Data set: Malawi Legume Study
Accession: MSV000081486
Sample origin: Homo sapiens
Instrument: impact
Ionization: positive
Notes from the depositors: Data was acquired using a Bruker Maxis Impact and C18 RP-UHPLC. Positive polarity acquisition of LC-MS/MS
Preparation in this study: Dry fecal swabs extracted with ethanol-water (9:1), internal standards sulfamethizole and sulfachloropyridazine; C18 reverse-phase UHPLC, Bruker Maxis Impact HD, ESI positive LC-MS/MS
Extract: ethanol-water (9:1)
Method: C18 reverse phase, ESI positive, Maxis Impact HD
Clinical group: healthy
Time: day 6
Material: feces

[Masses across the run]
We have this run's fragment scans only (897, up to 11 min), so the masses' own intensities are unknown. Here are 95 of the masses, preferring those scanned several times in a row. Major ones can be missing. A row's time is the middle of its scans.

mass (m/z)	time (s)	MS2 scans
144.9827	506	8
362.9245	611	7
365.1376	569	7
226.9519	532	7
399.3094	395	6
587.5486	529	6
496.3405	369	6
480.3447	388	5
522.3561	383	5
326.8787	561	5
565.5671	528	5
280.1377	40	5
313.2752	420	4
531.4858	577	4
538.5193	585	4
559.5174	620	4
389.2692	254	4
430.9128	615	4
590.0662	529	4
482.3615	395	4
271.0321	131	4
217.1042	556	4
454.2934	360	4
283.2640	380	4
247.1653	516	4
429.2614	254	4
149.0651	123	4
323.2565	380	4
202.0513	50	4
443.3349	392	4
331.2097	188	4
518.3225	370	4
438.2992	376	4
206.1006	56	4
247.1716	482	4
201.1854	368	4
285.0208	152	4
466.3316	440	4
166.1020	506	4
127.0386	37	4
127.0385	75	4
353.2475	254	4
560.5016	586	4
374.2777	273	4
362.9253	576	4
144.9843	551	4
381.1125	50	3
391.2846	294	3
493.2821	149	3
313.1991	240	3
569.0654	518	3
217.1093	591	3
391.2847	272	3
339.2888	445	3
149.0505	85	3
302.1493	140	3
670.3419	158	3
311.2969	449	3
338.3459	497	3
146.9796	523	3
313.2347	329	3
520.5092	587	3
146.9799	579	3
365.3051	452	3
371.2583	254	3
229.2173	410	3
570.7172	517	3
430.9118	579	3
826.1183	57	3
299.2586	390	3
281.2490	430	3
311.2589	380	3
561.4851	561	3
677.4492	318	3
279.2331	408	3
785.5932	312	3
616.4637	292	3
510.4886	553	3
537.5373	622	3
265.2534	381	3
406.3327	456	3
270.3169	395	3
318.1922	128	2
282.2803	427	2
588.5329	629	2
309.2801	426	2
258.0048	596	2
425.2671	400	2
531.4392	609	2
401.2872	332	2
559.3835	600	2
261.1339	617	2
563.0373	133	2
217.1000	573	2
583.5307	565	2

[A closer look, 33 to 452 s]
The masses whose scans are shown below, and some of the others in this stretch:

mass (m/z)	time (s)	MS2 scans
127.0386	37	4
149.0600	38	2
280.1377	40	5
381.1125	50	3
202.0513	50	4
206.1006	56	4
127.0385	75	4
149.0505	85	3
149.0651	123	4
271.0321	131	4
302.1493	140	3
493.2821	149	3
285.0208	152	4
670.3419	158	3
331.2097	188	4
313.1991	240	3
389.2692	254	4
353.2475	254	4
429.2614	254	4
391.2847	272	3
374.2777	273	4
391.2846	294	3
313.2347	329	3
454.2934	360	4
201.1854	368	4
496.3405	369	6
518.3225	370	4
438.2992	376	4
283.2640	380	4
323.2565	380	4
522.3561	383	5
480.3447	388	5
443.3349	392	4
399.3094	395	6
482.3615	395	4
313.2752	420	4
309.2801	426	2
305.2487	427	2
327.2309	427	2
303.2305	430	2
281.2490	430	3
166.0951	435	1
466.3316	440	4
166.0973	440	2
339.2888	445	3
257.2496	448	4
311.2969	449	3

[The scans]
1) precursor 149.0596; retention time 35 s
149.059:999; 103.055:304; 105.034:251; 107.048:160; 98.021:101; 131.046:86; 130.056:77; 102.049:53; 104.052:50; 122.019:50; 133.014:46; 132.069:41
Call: Likely formula C9H8O2 ([M+H]+, ion C9H9O2+).
Peak assignments:
m/z 103.055 C8H7+
m/z 105.034 C7H5O+
m/z 107.048 C7H7O+
m/z 149.059 C9H9O2+ (precursor)

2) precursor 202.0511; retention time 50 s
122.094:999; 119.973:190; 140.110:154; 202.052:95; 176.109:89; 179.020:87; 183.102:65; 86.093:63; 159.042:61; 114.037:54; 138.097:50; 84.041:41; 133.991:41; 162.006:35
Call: Likely Cyclamate, O=S(=O)(O)NC1CCCCC1 (C6H13NO3S, [M+Na]+). Likely class: Organic sulfuric acids and derivatives. A better scan would help confirm this.
Possible structures for C6H13NO3S [M+Na]+ (probability):
Cyclamate, O=S(=O)(O)NC1CCCCC1: 86%
other: 14%
Peak assignments:
m/z 84.041 C2H7NNaO+
m/z 114.037 C5H8NS+
m/z 122.094 C6H13NNa+
m/z 202.052 C6H13NNaO3S+ (precursor)

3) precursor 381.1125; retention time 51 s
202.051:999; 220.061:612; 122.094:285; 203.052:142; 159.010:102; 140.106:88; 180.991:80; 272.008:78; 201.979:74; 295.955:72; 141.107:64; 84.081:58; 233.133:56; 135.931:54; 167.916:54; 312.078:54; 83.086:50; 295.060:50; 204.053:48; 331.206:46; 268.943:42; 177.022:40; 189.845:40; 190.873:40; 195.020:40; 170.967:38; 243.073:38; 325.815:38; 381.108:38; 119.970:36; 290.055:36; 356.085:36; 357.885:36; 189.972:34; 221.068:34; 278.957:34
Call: Appears at about the same time as scan 2, and together they fit one molecule, C6H13NO3S, as [M+Na]+ there and [2M+Na]+ here. That would make the ion C12H26N2NaO6S2+.
Peak assignments:
m/z 83.086 C6H11+
m/z 84.081 C5H10N+
m/z 122.094 C6H13NNa+
m/z 140.106 C8H14NO+
m/z 159.010 C6H7O3S+
m/z 220.061 C6H15NNaO4S+
m/z 233.133 C10H21N2O2S+
m/z 381.108 C12H26N2NaO6S2+ (precursor)

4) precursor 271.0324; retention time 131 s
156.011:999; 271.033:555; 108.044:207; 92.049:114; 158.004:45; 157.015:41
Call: [M+H]+, C9H10N4O2S2, Cc1nnc(NS(=O)(=O)c2ccc(N)cc2)s1, sulfamethizole [level 2]. Class: Benzenoids > Benzene and substituted derivatives.
Peak assignments:
m/z 92.049 C6H6N+ (*c1ccc(N)cc1)
m/z 108.044 C6H6NO+
m/z 156.011 C6H6NO2S+ (*S(=O)(=O)c1ccc(N)cc1)
m/z 271.033 C9H11N4O2S2+ (precursor)

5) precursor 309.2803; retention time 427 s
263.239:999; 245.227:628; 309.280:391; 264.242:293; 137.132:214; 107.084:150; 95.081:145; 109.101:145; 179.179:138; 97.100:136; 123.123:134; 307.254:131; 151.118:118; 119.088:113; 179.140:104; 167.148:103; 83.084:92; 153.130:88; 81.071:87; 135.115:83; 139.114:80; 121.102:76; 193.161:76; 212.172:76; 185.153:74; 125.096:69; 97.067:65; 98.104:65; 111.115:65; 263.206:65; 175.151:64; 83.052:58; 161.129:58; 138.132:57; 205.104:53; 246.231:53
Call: Composition C20H37O2+; not identified further.

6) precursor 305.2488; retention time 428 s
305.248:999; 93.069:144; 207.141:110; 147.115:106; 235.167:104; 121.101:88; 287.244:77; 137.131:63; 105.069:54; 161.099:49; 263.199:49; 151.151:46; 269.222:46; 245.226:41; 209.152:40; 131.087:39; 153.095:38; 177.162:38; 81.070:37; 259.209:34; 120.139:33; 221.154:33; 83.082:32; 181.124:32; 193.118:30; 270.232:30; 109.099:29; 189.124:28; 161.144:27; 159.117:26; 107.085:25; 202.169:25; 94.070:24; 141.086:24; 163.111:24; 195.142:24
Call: Composition C20H33O2+; not identified further.

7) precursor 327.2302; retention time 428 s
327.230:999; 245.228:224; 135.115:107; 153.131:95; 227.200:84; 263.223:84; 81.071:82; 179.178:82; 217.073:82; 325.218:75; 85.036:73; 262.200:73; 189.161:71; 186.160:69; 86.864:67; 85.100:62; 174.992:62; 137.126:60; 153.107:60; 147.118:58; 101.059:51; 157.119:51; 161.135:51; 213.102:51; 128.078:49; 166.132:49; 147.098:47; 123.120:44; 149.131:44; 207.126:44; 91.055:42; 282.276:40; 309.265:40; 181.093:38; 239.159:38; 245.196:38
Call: Best ion formula, uncertain: C20H32NaO2+.

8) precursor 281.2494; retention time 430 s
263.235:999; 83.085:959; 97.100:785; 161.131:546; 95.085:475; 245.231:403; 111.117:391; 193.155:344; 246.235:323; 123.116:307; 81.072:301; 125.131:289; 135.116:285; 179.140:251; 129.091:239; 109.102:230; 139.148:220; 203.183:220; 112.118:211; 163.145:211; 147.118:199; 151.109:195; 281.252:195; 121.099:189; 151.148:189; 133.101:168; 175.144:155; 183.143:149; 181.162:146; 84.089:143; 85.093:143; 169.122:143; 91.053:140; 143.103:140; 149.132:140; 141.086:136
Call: Composition C18H33O2+; not identified further.

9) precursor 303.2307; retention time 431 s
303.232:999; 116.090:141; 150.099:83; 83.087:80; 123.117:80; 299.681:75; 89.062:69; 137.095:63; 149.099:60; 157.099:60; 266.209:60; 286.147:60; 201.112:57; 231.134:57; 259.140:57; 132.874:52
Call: Best ion formula, uncertain: C20H31O2+. A better scan would help confirm this.

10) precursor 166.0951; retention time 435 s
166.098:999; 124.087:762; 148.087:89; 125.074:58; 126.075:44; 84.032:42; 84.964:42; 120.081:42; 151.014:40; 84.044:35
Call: Likely formula C8H11N3O ([M+H]+, ion C8H12N3O+).
Possible structures for C8H11N3O [M+H]+ (probability):
CC(=O)Nc1ccc(C)c(N)n1 (in silico): 8%
CC(=O)Nc1cc(C)cc(N)n1 (in silico): 4%
CC(=O)Nc1nc(N)ccc1C (in silico): 3%
other: 85%
Peak assignments:
m/z 84.044 C4H6NO+
m/z 124.087 C6H10N3+
m/z 148.087 C8H10N3+
m/z 166.098 C8H12N3O+ (precursor)

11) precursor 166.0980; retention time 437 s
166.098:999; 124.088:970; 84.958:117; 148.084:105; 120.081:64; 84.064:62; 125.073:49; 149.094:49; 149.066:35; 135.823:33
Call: Likely formula C8H11N3O ([M+H]+, ion C8H12N3O+).
Peak assignments:
m/z 124.088 C6H10N3+
m/z 166.098 C8H12N3O+ (precursor)

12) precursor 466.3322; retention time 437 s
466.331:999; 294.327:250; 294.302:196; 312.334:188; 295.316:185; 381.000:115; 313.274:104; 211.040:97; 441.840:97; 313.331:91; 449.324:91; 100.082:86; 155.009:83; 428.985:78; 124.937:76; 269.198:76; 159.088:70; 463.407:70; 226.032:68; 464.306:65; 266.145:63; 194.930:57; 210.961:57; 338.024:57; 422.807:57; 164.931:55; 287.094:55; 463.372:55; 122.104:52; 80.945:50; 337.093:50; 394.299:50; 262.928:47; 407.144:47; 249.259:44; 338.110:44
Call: Composition C23H49NO6P+; not identified further. A better scan would help confirm this.

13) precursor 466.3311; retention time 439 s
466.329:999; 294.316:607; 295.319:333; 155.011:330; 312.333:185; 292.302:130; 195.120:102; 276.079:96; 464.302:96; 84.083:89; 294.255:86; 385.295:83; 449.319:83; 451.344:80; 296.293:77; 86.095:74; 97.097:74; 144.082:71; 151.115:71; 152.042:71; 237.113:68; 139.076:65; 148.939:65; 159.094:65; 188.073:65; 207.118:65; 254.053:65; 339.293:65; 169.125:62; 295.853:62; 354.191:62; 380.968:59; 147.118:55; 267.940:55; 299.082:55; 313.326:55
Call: Best ion formula, uncertain: C23H49NO6P+.

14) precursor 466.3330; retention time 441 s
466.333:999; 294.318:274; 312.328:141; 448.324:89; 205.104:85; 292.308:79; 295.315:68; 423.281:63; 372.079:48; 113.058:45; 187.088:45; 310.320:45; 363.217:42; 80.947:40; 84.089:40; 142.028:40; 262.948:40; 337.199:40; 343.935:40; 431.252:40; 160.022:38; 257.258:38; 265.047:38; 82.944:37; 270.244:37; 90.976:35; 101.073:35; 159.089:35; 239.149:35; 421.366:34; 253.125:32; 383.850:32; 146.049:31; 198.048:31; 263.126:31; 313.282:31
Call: Composition C23H49NO6P+; not identified further. A better scan would help confirm this.

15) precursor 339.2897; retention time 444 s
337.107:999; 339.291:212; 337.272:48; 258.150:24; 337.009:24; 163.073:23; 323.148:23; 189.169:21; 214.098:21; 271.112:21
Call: Best ion formula, uncertain: C21H39O3+. A better scan would help confirm this. Some main peaks are unassigned, so the spectrum may be mixed.

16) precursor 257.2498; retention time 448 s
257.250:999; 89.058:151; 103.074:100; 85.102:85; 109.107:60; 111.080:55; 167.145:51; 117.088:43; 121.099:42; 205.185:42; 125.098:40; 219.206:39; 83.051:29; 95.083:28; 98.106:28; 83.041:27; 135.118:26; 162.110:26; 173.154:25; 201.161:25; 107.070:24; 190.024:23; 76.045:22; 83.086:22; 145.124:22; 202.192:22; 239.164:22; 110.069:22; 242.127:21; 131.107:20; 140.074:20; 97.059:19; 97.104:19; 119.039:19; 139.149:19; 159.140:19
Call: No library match. Formula: undetermined. By mass alone: 139.149 C10H19+, 85.102 C6H13+.

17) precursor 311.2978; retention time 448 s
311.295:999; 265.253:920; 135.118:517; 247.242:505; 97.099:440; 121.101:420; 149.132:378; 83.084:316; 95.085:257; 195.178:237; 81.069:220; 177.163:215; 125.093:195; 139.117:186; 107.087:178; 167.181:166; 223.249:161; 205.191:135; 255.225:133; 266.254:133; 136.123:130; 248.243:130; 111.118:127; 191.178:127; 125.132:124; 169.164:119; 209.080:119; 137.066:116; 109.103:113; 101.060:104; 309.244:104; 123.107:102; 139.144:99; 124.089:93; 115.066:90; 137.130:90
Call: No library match. Formula: undetermined. By mass alone: 167.181 C12H23+, 111.118 C8H15+, 101.060 C5H9O2+, 95.085 C7H11+.

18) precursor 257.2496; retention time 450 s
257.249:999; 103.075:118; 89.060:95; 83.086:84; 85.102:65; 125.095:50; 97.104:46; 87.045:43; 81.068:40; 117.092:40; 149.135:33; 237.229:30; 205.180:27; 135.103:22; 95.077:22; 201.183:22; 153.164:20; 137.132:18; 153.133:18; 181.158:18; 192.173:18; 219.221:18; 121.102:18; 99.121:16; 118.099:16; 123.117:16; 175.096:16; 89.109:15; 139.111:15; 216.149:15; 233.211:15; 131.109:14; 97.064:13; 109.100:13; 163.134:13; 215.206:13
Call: Best ion formula, uncertain: C16H33O2+. Likely class: Fatty Acyls.
Possible structures for C16H32O2 [M+H]+ (probability):
Methyl pentadecanoate, CCCCCCCCCCCCCCC(=O)OC: 27%
other: 73%
Peak assignments:
m/z 83.086 C6H11+
m/z 85.102 C6H13+
m/z 87.045 C4H7O2+
m/z 97.064 C6H9O+
m/z 103.075 C5H11O2+
m/z 109.100 C8H13+
m/z 117.092 C6H13O2+
m/z 121.102 C9H13+
m/z 123.117 C9H15+
m/z 125.095 C8H13O+
m/z 137.132 C10H17+
m/z 139.111 C9H15O+
m/z 153.164 C11H21+
m/z 257.249 C16H33O2+ (precursor)

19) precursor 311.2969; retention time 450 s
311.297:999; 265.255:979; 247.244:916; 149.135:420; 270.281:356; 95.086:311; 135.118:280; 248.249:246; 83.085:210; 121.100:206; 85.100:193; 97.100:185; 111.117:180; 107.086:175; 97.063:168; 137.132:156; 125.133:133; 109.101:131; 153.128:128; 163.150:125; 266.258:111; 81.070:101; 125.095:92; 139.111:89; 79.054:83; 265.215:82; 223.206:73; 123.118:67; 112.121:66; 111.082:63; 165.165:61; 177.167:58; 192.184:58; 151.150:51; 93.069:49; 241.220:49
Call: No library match. Formula: undetermined. Neutral losses: C2H6O to 265.255. By mass alone: 165.165 C12H21+, 153.128 C10H17O+, 137.132 C10H17+, 125.133 C9H17+, 123.118 C9H15+, 111.117 C8H15+, 109.101 C8H13+, 107.086 C8H11+, 97.100 C7H13+, 95.086 C7H11+, 85.100 C6H13+, 83.085 C6H11+, 81.070 C6H9+, 79.054 C6H7+.

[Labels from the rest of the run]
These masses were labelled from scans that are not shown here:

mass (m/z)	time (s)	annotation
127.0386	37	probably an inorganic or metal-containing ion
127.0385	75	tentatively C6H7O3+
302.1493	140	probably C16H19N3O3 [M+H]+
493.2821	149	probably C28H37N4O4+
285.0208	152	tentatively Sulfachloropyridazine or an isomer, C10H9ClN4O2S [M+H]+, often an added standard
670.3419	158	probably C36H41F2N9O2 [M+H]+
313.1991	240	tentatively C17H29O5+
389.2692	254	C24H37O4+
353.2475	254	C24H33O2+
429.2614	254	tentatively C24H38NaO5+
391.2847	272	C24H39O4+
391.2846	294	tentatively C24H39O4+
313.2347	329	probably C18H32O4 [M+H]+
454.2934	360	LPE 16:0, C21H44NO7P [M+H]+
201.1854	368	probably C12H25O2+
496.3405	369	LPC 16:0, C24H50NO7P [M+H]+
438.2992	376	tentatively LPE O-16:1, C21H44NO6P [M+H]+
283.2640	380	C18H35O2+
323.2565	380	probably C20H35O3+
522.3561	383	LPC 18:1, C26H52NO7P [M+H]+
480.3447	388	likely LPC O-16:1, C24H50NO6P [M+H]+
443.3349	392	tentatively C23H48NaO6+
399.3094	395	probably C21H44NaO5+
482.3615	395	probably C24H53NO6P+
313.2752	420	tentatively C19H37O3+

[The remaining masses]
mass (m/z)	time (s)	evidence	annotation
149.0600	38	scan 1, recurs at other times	probably C9H8O2 [M+H]+ (perhaps background, or a peak's tail)
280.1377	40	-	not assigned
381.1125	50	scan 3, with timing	probably [2M+Na]+ of the molecule that gives 202.0513 (likely Cyclamate)
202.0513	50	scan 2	likely Cyclamate, C6H13NO3S [M+Na]+
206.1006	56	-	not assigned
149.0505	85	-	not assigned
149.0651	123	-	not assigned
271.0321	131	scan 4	putatively sulfamethizole, C9H10N4O2S2 [M+H]+, often an added standard
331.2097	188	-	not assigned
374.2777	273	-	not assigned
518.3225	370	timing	probably [M+Na]+ of the molecule that gives 496.3405 (LPC 16:0)
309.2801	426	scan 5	probably C20H37O2+
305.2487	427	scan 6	probably C20H33O2+
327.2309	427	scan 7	tentatively C20H32NaO2+
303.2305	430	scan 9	tentatively C20H31O2+
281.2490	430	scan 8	probably C18H33O2+
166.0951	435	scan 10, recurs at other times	probably C8H11N3O [M+H]+ (perhaps background, or a peak's tail)
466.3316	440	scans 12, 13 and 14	probably C23H49NO6P+
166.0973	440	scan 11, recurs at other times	probably C8H11N3O [M+H]+ (perhaps background, or a peak's tail)
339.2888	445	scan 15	tentatively C21H39O3+ (the spectrum may be mixed)
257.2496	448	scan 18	tentatively C16H33O2+
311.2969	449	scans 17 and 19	not assigned

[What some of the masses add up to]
- At 50 s, 2 masses probably come from one molecule, likely Cyclamate (C6H13NO3S): 202.0513 [M+Na]+ and 381.1125 [2M+Na]+.
- At 369 s, 2 masses probably come from one molecule, LPC 16:0 (C24H50NO7P): 496.3405 [M+H]+ and 518.3225 [M+Na]+.